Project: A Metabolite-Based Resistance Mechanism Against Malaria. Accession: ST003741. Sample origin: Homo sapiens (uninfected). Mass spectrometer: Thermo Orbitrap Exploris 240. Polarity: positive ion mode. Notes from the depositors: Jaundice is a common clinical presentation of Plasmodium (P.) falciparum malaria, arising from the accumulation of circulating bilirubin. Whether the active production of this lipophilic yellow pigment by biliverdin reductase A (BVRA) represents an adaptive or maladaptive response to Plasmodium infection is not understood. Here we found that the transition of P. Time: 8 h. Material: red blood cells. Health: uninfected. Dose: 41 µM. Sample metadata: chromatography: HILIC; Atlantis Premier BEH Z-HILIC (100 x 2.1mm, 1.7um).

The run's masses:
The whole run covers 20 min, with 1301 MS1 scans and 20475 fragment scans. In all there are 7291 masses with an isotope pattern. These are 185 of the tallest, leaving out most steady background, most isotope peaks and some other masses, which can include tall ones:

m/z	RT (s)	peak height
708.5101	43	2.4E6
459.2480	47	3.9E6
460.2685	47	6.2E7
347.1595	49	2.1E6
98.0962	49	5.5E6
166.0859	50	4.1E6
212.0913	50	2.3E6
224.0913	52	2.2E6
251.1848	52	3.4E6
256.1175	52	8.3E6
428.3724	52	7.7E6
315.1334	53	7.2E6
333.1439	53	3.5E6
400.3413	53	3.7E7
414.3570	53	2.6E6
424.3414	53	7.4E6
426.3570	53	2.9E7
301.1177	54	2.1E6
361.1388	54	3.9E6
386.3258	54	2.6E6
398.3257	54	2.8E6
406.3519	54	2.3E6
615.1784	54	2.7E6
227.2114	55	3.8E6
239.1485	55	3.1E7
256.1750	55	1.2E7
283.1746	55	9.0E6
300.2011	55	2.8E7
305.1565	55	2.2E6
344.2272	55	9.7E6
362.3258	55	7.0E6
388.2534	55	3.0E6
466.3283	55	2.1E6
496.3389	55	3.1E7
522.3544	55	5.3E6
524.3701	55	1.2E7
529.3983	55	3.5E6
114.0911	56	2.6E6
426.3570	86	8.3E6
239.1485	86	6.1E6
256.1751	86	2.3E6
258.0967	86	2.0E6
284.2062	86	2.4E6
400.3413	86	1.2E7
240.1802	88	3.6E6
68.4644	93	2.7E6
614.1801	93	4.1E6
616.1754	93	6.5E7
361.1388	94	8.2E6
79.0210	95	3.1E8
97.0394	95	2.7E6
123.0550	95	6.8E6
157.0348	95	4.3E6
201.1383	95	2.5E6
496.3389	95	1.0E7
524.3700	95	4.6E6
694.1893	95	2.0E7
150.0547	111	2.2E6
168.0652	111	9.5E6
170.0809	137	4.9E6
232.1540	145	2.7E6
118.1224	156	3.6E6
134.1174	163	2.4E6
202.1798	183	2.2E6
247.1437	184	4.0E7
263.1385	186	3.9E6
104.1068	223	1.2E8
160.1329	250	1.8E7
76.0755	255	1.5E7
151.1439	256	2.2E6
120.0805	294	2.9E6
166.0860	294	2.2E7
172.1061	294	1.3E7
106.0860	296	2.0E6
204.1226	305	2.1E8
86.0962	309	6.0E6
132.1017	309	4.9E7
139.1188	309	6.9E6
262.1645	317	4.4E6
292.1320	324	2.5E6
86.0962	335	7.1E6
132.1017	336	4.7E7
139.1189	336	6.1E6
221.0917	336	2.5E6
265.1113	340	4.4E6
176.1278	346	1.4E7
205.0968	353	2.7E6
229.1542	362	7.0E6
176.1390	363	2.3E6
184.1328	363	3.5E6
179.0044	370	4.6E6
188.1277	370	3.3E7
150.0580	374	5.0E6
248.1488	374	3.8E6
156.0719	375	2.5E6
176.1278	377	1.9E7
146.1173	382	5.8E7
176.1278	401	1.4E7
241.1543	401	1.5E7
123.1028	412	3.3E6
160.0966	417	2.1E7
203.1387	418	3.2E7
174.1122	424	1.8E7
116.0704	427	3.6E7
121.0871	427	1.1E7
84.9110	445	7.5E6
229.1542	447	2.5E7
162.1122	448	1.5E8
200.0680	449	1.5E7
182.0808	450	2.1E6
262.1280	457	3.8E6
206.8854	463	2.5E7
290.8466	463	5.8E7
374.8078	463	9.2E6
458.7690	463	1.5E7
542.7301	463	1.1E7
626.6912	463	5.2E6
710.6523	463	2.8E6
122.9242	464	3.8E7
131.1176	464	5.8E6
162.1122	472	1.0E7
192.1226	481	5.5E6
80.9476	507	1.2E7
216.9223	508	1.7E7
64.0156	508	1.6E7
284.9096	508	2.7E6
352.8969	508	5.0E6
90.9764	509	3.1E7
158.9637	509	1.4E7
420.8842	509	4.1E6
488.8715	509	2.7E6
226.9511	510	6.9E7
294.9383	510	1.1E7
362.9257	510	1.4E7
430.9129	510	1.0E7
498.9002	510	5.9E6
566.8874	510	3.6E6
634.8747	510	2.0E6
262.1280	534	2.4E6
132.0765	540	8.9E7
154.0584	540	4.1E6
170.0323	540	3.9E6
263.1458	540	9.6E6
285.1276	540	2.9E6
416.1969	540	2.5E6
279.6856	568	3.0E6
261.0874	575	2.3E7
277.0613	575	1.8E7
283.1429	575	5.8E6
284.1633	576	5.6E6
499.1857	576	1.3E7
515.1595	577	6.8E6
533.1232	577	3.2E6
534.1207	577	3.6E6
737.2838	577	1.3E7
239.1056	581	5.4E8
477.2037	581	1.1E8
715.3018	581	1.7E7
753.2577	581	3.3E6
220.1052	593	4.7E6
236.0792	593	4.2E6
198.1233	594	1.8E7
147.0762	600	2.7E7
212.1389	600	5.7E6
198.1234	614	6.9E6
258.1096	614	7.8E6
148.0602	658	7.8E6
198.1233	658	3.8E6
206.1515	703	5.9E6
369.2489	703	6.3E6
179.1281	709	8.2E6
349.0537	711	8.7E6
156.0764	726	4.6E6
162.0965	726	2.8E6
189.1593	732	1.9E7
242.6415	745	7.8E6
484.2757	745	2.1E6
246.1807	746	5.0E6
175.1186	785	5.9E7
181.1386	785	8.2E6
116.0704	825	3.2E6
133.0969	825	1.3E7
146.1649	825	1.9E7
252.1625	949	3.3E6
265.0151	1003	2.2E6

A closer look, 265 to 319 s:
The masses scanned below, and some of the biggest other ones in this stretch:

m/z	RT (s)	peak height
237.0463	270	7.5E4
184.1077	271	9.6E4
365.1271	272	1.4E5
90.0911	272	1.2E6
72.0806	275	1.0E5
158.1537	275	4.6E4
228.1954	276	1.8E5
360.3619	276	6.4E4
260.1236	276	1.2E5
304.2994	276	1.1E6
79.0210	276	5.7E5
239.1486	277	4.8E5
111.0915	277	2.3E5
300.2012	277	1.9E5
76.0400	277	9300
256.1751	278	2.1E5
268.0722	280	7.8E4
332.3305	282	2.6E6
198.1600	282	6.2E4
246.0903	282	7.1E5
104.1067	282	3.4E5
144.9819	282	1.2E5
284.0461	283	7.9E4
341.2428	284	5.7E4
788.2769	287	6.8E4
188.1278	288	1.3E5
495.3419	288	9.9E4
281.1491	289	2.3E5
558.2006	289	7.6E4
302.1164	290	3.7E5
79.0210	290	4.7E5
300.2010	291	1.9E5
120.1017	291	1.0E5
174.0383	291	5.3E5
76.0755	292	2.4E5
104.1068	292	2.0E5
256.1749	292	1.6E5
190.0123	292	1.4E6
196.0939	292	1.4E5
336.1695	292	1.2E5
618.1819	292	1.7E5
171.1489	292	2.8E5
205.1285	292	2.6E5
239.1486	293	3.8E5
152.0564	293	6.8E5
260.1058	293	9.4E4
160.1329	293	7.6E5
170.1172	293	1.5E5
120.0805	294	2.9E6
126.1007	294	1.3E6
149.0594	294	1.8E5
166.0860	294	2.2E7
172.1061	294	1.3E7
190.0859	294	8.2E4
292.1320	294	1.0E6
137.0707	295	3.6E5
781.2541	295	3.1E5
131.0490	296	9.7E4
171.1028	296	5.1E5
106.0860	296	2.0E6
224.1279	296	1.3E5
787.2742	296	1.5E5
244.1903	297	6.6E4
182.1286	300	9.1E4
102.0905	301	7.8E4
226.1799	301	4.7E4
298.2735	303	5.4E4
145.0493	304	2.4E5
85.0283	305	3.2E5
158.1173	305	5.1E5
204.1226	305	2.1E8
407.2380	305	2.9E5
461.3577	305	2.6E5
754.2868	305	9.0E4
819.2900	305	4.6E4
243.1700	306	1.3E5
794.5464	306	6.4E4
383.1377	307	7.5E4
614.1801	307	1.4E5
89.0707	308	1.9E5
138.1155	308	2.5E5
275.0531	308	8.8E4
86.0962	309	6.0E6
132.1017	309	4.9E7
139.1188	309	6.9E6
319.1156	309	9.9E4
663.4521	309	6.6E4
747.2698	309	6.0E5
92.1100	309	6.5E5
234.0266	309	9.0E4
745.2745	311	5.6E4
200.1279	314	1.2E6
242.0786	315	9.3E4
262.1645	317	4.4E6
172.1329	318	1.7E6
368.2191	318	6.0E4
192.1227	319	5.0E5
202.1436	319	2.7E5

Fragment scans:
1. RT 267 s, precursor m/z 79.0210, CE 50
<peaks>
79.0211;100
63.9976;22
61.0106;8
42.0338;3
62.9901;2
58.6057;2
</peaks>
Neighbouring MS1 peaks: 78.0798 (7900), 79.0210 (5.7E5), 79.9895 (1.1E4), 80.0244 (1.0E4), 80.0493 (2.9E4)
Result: [M+H]+ of C2H6OS, probably Dimethyl sulfoxide, C[S+](C)[O-].
Structure candidates for C2H6OS [M+H]+, most likely first:
- Dimethyl sulfoxide, C[S+](C)[O-]: 89%
- not listed: 11%

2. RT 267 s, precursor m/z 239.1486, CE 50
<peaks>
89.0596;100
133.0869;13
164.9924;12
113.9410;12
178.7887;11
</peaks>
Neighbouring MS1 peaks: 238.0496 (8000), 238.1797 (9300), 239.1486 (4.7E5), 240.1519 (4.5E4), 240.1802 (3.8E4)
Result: Tentatively pentaethylene glycol, OCCOCCOCCOCCOCCO (C10H22O6, [M+H]+).
Structure candidates for C10H22O6 [M+H]+, most likely first:
- pentaethylene glycol, OCCOCCOCCOCCOCCO: 59%
- not listed: 41%

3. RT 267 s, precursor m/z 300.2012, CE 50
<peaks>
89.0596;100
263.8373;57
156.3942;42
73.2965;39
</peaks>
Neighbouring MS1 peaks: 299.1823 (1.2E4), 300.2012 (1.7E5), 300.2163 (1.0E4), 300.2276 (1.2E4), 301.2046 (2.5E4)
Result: Best ion formula, uncertain: C12H30NO7+. This scan alone may not settle the call. Some main peaks are unassigned, so the spectrum may be mixed.

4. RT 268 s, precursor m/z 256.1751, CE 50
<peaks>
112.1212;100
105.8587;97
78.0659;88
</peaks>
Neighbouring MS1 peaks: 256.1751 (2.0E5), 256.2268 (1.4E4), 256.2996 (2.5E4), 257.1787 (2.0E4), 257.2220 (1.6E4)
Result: Best ion formula, uncertain: C10H26NO6+. Another ion of the same compound would help confirm this. Some main peaks are unassigned, so the spectrum may be mixed.

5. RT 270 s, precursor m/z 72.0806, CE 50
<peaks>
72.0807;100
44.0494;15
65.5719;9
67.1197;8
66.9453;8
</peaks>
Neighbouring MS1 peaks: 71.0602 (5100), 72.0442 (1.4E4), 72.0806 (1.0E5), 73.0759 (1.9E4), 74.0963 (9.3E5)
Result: Ion formula C4H10N+; adduct and structure open. This scan alone may not settle the call.

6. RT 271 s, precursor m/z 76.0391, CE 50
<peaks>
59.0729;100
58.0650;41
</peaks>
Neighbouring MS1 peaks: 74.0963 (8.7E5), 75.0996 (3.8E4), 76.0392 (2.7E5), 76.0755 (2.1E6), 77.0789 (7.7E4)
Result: Ion formula C2H6NO2+; adduct and structure open. Some main peaks are unassigned, so the spectrum may be mixed. The spectrum may be mixed.

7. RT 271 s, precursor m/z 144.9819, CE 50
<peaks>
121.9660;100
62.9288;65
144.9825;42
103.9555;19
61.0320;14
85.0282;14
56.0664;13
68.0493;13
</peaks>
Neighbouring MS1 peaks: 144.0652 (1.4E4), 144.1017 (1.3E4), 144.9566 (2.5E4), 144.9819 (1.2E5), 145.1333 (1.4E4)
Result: Likely inorganic or metal-containing ion. This scan alone may not settle the call.

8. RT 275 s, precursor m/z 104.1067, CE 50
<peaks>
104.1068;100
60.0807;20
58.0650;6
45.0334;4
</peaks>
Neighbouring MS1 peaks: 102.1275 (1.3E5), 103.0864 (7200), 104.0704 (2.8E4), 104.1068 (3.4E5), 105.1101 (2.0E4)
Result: Ion formula C5H14NO+; adduct and structure open.

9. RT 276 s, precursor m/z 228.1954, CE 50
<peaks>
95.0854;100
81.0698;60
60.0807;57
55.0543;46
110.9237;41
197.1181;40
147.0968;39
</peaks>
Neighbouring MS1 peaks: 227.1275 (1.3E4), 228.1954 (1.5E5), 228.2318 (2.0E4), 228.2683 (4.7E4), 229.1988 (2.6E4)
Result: Ion formula C13H26NO2+; adduct and structure open.

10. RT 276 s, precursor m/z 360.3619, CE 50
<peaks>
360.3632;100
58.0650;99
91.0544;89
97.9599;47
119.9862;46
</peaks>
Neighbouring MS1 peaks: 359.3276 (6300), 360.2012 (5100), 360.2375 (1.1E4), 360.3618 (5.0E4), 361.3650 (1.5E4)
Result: Ion formula C25H46N+; adduct and structure open. Class: Benzene and substituted derivatives.

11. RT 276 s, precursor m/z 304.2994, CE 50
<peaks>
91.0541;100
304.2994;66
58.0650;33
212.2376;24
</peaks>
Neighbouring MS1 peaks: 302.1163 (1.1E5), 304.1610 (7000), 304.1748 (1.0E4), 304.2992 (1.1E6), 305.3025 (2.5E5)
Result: Benzododecinium, CCCCCCCCCCCC[N+](C)(C)Cc1ccccc1 or a close isomer (C21H38N, [M]+). Class: Benzene and substituted derivatives.

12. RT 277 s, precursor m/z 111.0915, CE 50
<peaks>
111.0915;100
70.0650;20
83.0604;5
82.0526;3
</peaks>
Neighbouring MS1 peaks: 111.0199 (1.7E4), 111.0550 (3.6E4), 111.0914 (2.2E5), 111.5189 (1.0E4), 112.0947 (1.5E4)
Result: Ion formula C6H11N2+; adduct and structure open.

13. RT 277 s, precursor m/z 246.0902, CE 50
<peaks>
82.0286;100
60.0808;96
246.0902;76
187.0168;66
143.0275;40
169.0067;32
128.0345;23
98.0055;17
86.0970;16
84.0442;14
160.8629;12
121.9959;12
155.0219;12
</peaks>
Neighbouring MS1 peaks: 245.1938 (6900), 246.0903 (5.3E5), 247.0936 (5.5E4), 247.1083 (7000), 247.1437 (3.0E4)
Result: Ion formula C9H16N3O3S+; adduct and structure open.
Structure candidates for C9H15N3O3S [M+H]+, most likely first:
- C[N+](C)(C)C(CC1NC(=S)NC1=O)C(=O)[O-] (in silico): 8%
- C[N+](C)(C)C(C(=O)[O-])C(O)c1c[nH]c(=S)[nH]1: 6%
- not listed: 86%

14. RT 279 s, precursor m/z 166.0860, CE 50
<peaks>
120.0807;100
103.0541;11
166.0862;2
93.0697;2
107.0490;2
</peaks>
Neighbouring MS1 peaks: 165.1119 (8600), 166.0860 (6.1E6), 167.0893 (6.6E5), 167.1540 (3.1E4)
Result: [M+H]+ of Phenylalanine (C9H11NO2); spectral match. NC(Cc1ccccc1)C(=O)O Stereochemistry is not determined. Belongs to Carboxylic acids and derivatives.

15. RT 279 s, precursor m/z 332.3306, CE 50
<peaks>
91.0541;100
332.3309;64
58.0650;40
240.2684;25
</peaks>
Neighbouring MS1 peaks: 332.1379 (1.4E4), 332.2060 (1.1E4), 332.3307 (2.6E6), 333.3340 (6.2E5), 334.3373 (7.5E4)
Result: Benzyl-dimethyl-tetradecylammonium, CCCCCCCCCCCCCC[N+](C)(C)Cc1ccccc1 or a close isomer (C23H42N, [M]+).

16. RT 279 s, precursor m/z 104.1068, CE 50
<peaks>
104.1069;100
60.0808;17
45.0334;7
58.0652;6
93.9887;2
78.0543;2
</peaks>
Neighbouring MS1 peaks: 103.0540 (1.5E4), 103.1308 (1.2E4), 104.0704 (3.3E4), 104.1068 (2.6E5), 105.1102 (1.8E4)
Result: Ion formula C5H14NO+; adduct and structure open. Class: Organonitrogen compounds.

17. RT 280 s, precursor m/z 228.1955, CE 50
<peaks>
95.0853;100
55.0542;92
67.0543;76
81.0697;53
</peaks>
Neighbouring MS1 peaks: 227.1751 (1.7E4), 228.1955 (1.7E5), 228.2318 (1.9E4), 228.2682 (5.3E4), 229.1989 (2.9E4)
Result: Ion formula C13H26NO2+; adduct and structure open.

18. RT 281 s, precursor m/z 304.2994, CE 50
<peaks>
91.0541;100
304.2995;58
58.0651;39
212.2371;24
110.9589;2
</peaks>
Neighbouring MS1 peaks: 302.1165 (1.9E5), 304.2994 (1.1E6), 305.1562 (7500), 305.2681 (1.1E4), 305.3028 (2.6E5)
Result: Benzododecinium, CCCCCCCCCCCC[N+](C)(C)Cc1ccccc1 or a close isomer (C21H38N, [M]+). Class: Benzene and substituted derivatives.

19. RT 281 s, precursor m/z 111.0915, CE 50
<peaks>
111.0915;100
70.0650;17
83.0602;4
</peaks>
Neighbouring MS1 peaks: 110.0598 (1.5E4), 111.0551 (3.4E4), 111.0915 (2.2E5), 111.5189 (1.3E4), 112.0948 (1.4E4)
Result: Ion formula C6H11N2+; adduct and structure open.

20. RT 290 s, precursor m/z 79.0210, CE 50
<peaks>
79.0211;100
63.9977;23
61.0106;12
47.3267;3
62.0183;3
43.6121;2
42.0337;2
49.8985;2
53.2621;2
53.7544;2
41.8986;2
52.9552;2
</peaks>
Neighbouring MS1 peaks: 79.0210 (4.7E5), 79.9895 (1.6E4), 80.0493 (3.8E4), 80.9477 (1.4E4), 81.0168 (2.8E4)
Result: [M+H]+ of C2H6OS, probably Dimethyl sulfoxide, C[S+](C)[O-].
Structure candidates for C2H6OS [M+H]+, most likely first:
- Dimethyl sulfoxide, C[S+](C)[O-]: 89%
- not listed: 11%

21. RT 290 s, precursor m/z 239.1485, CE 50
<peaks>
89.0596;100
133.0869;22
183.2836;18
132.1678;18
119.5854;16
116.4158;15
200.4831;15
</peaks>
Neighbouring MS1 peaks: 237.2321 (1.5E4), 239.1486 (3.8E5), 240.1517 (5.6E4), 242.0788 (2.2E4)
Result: Likely formula C10H22O6 ([M+H]+, ion C10H23O6+).

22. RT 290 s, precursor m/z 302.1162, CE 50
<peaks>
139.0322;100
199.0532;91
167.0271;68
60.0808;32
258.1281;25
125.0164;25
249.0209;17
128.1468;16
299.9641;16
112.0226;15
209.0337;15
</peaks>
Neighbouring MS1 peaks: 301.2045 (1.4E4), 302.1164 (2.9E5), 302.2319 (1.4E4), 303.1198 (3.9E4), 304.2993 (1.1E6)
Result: Likely formula C12H19N3O4S ([M+H]+, ion C12H20N3O4S+). Class: Carboxylic acids and derivatives.
Structure candidates for C12H19N3O4S [M+H]+, most likely first:
- COC(=O)CSc1ncc(CC(C(=O)[O-])[N+](C)(C)C)[nH]1 (in silico): 20%
- not listed: 80%

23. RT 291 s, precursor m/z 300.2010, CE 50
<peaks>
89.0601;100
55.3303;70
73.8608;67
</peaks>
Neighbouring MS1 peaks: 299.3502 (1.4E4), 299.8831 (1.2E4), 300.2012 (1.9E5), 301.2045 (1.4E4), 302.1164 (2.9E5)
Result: Best ion formula, uncertain: C12H30NO7+. This scan alone may not settle the call. Some main peaks are unassigned, so the spectrum may be mixed.

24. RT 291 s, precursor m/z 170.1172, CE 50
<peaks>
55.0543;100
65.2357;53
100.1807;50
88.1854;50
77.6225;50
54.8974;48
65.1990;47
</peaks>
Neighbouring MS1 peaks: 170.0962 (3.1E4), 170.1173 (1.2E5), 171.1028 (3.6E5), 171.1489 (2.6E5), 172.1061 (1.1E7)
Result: Ion formula C9H16NO2+; adduct and structure open. This scan alone may not settle the call. Some main peaks are unassigned, so the spectrum may be mixed.

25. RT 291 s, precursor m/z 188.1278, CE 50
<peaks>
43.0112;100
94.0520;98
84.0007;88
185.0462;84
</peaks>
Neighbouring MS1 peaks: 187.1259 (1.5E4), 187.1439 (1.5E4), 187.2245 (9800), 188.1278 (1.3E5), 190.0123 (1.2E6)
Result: Best ion formula, uncertain: C9H18NO3+. Some main peaks are unassigned, so the spectrum may be mixed.

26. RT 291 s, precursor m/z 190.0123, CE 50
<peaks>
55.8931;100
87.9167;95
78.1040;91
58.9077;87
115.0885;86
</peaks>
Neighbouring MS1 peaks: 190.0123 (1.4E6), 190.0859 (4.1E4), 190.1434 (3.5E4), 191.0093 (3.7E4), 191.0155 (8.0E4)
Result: Ion formula C5H5KN5O+; adduct and structure open. Another ion of the same compound would help confirm this. Some main peaks are unassigned, so the spectrum may be mixed.

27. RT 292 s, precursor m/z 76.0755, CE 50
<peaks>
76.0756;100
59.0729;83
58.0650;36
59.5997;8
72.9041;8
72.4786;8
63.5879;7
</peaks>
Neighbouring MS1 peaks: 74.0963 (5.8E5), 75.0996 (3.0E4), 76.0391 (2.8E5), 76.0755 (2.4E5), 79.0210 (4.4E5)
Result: Likely formula C3H9NO ([M+H]+, ion C3H10NO+). The spectrum may be mixed.
Structure candidates, most likely first:
- Trimethylamine N-oxide, C[N+](C)(C)[O-] as [M+H]+: 37%
- Hydroxytrimethylaminium, C[N+](C)(C)O as [M]+: 5%
- N-methylethanamine oxide, CC[NH+](C)[O-] as [M+H]+: 4%
- not listed: 54%

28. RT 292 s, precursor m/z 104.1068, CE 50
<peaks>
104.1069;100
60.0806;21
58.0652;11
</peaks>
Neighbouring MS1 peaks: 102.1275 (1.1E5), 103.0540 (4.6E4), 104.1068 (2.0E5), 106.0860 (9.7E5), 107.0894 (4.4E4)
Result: C5H14NO, seen as [M]+; assigned to Choline, C[N+](C)(C)CCO. Class: Organonitrogen compounds.
Structure candidates for C5H14NO [M]+, most likely first:
- Choline, C[N+](C)(C)CCO: 93%
- not listed: 7%

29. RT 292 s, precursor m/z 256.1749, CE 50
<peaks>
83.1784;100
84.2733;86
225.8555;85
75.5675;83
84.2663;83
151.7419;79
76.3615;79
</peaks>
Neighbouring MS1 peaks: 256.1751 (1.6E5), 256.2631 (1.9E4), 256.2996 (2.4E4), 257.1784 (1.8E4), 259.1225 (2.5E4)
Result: Best ion formula, uncertain: C10H26NO6+. This scan alone may not settle the call. Some main peaks are unassigned, so the spectrum may be mixed.

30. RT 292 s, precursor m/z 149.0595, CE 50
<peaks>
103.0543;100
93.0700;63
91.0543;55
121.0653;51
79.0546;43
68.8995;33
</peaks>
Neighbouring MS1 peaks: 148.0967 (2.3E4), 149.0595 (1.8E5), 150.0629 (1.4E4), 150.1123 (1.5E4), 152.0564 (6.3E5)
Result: Likely formula C9H8O2 ([M+H]+, ion C9H9O2+).
Structure candidates for C9H8O2 [M+H]+, most likely first:
- 3-Isochromanone, O=C1Cc2ccccc2CO1: 16%
- 3-methylidene-4,7-dihydro-2-benzofuran-1-one, C=C1OC(=O)C2=C1CC=CC2: 4%
- not listed: 80%

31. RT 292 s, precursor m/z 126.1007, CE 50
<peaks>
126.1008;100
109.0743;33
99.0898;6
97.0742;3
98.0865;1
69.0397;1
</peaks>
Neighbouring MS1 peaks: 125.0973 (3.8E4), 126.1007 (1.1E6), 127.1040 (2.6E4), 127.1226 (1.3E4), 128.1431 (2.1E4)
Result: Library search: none. No formula scored well. Losses from the precursor: NH3 to 109.0743, HCN to 99.0898.

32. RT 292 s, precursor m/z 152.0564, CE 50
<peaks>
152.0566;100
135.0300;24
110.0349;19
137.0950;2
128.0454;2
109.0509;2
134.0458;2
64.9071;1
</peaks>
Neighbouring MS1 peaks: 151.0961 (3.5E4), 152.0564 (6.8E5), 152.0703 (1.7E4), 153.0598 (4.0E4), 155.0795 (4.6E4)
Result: Elutes with scan 26, and together they fit one molecule, C5H5N5O, as [M+K]+ there and [M+H]+ here. Neutral formula C5H5N5O ([M+H]+); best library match guanine, SMILES c1(O)nc(N)nc2nc[nH]c12. No standard was run, so an isomer is possible. Compound class: Imidazopyrimidines.

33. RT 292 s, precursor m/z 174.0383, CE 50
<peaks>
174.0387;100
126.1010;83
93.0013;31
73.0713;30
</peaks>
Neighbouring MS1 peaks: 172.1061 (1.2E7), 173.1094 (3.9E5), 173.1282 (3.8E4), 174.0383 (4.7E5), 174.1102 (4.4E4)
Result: Appears at about the same time as scan 32, and together they fit one molecule, C5H5N5O, as [M+H]+ there and [M+Na]+ here. The ion is then C5H5N5NaO+.

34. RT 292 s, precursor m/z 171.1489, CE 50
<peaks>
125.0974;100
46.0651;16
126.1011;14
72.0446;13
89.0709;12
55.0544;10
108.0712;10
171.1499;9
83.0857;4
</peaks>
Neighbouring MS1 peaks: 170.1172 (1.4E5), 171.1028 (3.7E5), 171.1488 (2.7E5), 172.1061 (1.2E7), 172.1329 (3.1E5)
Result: Likely formula C9H18N2O ([M+H]+, ion C9H19N2O+). The spectrum may be mixed.

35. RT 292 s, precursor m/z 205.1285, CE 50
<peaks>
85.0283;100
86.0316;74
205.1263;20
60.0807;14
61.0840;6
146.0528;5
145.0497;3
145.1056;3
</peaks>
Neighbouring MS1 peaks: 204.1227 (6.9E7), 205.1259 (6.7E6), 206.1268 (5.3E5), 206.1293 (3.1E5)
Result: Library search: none. No formula scored well.

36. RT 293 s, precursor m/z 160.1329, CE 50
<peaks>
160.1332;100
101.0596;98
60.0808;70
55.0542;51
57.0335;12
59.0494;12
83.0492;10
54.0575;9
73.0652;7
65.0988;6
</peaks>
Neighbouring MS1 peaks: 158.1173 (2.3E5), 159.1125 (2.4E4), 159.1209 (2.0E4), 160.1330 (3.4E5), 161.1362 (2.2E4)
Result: Ion formula C8H18NO2+; adduct and structure open.

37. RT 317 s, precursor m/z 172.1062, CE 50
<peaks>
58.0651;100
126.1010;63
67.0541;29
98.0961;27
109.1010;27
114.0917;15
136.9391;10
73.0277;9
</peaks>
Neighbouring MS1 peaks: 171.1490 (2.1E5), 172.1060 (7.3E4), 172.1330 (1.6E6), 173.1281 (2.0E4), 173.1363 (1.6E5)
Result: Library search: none. No formula scored well. Losses from the precursor: CH2O2 to 126.1010. The spectrum may be mixed.

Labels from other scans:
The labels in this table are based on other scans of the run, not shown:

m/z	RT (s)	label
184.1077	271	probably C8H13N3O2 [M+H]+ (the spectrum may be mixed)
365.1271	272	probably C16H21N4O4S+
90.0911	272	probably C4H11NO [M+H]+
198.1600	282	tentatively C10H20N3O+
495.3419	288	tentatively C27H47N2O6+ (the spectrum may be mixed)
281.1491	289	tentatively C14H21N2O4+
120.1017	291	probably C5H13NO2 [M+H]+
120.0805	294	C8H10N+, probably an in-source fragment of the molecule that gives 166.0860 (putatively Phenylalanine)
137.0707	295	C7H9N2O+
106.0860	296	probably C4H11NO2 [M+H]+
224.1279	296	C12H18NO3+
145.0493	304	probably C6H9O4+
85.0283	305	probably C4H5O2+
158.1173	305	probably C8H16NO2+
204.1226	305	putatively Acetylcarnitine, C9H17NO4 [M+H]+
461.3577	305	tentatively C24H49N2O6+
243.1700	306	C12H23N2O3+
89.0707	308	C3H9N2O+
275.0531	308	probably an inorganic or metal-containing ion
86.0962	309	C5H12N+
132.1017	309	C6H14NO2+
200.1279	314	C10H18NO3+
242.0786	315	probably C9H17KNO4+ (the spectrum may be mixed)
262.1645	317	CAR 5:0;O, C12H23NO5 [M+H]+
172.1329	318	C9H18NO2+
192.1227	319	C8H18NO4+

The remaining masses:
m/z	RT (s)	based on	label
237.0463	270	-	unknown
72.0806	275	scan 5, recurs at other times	probably C4H10N+ (perhaps background, or a peak's tail)
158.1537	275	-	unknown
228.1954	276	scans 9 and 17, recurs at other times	C13H26NO2+ (perhaps background, or a peak's tail)
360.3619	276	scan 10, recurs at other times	C25H46N+ (perhaps background, or a peak's tail)
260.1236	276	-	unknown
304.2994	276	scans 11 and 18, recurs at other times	Benzododecinium or an isomer, C21H38N [M]+, usually a lab contaminant (perhaps background, or a peak's tail)
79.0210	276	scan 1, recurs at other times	likely Dimethyl sulfoxide, C2H6OS [M+H]+, usually a lab contaminant (perhaps background, or a peak's tail)
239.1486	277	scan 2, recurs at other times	tentatively pentaethylene glycol, C10H22O6 [M+H]+, usually a lab contaminant (perhaps background, or a peak's tail)
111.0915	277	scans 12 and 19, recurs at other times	C6H11N2+ (perhaps background, or a peak's tail)
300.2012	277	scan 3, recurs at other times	tentatively C12H30NO7+ (the spectrum may be mixed) (perhaps background, or a peak's tail)
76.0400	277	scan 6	probably C2H6NO2+ (the spectrum may be mixed)
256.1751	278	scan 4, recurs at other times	tentatively C10H26NO6+ (the spectrum may be mixed) (perhaps background, or a peak's tail)
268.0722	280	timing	probably [M+Na]+ of the molecule that gives 246.0903 (C9H15N3O3S)
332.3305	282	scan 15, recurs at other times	Benzyl-dimethyl-tetradecylammonium or an isomer, C23H42N [M]+, usually a lab contaminant (perhaps background, or a peak's tail)
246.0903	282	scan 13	C9H16N3O3S+, which with 268.0722 and 284.0461 fits [M+H]+ of C9H15N3O3S
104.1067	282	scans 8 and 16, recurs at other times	C5H14NO+ (perhaps background, or a peak's tail)
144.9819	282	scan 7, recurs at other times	probably an inorganic or metal-containing ion (perhaps background, or a peak's tail)
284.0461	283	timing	probably [M+K]+ of the molecule that gives 246.0903 (C9H15N3O3S)
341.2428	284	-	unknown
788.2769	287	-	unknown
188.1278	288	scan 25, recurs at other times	tentatively C9H18NO3+ (the spectrum may be mixed) (perhaps background, or a peak's tail)
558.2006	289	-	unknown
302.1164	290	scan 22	probably C12H19N3O4S [M+H]+
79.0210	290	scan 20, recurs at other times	likely Dimethyl sulfoxide, C2H6OS [M+H]+, usually a lab contaminant (perhaps background, or a peak's tail)
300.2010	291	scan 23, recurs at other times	tentatively C12H30NO7+ (the spectrum may be mixed) (perhaps background, or a peak's tail)
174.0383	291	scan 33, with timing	probably [M+Na]+ of the molecule that gives 152.0564 (putatively guanine)
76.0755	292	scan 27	probably C3H9NO [M+H]+ (the spectrum may be mixed)
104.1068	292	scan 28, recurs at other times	Choline, C5H14NO [M]+ (perhaps background, or a peak's tail)
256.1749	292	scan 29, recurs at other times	tentatively C10H26NO6+ (the spectrum may be mixed) (perhaps background, or a peak's tail)
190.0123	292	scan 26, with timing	probably [M+K]+ of the molecule that gives 152.0564 (putatively guanine)
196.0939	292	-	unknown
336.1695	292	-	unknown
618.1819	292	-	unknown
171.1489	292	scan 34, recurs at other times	probably C9H18N2O [M+H]+ (the spectrum may be mixed) (perhaps background, or a peak's tail)
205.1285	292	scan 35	unknown
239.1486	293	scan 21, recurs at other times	probably C10H22O6 [M+H]+ (perhaps background, or a peak's tail)
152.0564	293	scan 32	putatively guanine, C5H5N5O [M+H]+
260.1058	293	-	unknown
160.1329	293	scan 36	C8H18NO2+
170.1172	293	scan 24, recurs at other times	probably C9H16NO2+ (the spectrum may be mixed) (perhaps background, or a peak's tail)
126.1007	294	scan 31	unknown
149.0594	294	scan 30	probably C9H8O2 [M+H]+
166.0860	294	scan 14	putatively Phenylalanine, C9H11NO2 [M+H]+
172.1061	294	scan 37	unknown
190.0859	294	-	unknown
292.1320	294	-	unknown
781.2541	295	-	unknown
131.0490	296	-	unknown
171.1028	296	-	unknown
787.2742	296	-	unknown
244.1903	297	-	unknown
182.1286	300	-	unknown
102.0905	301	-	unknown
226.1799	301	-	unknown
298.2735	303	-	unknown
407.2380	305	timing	probably [2M+H]+ of the molecule that gives 204.1226 (putatively Acetylcarnitine)
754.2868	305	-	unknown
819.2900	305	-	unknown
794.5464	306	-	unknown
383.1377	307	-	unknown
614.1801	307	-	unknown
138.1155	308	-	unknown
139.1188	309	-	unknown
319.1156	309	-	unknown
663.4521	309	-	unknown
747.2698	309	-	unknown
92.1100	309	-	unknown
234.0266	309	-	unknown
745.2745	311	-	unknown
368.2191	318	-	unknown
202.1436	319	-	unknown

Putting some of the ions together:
- At 282 s, 3 masses probably come from one molecule, C9H15N3O3S: 246.0903 [M+H]+, 268.0722 [M+Na]+ and 284.0461 [M+K]+.
- At 293 s, 3 masses probably come from one molecule, putatively guanine (C5H5N5O): 152.0564 [M+H]+, 174.0383 [M+Na]+ and 190.0123 [M+K]+.
- At 294 s, 2 masses probably come from one molecule, putatively Phenylalanine (C9H11NO2): 166.0860 [M+H]+ and 120.0805 fragment.
- At 305 s, 2 masses probably come from one molecule, putatively Acetylcarnitine (C9H17NO4): 204.1226 [M+H]+ and 407.2380 [2M+H]+.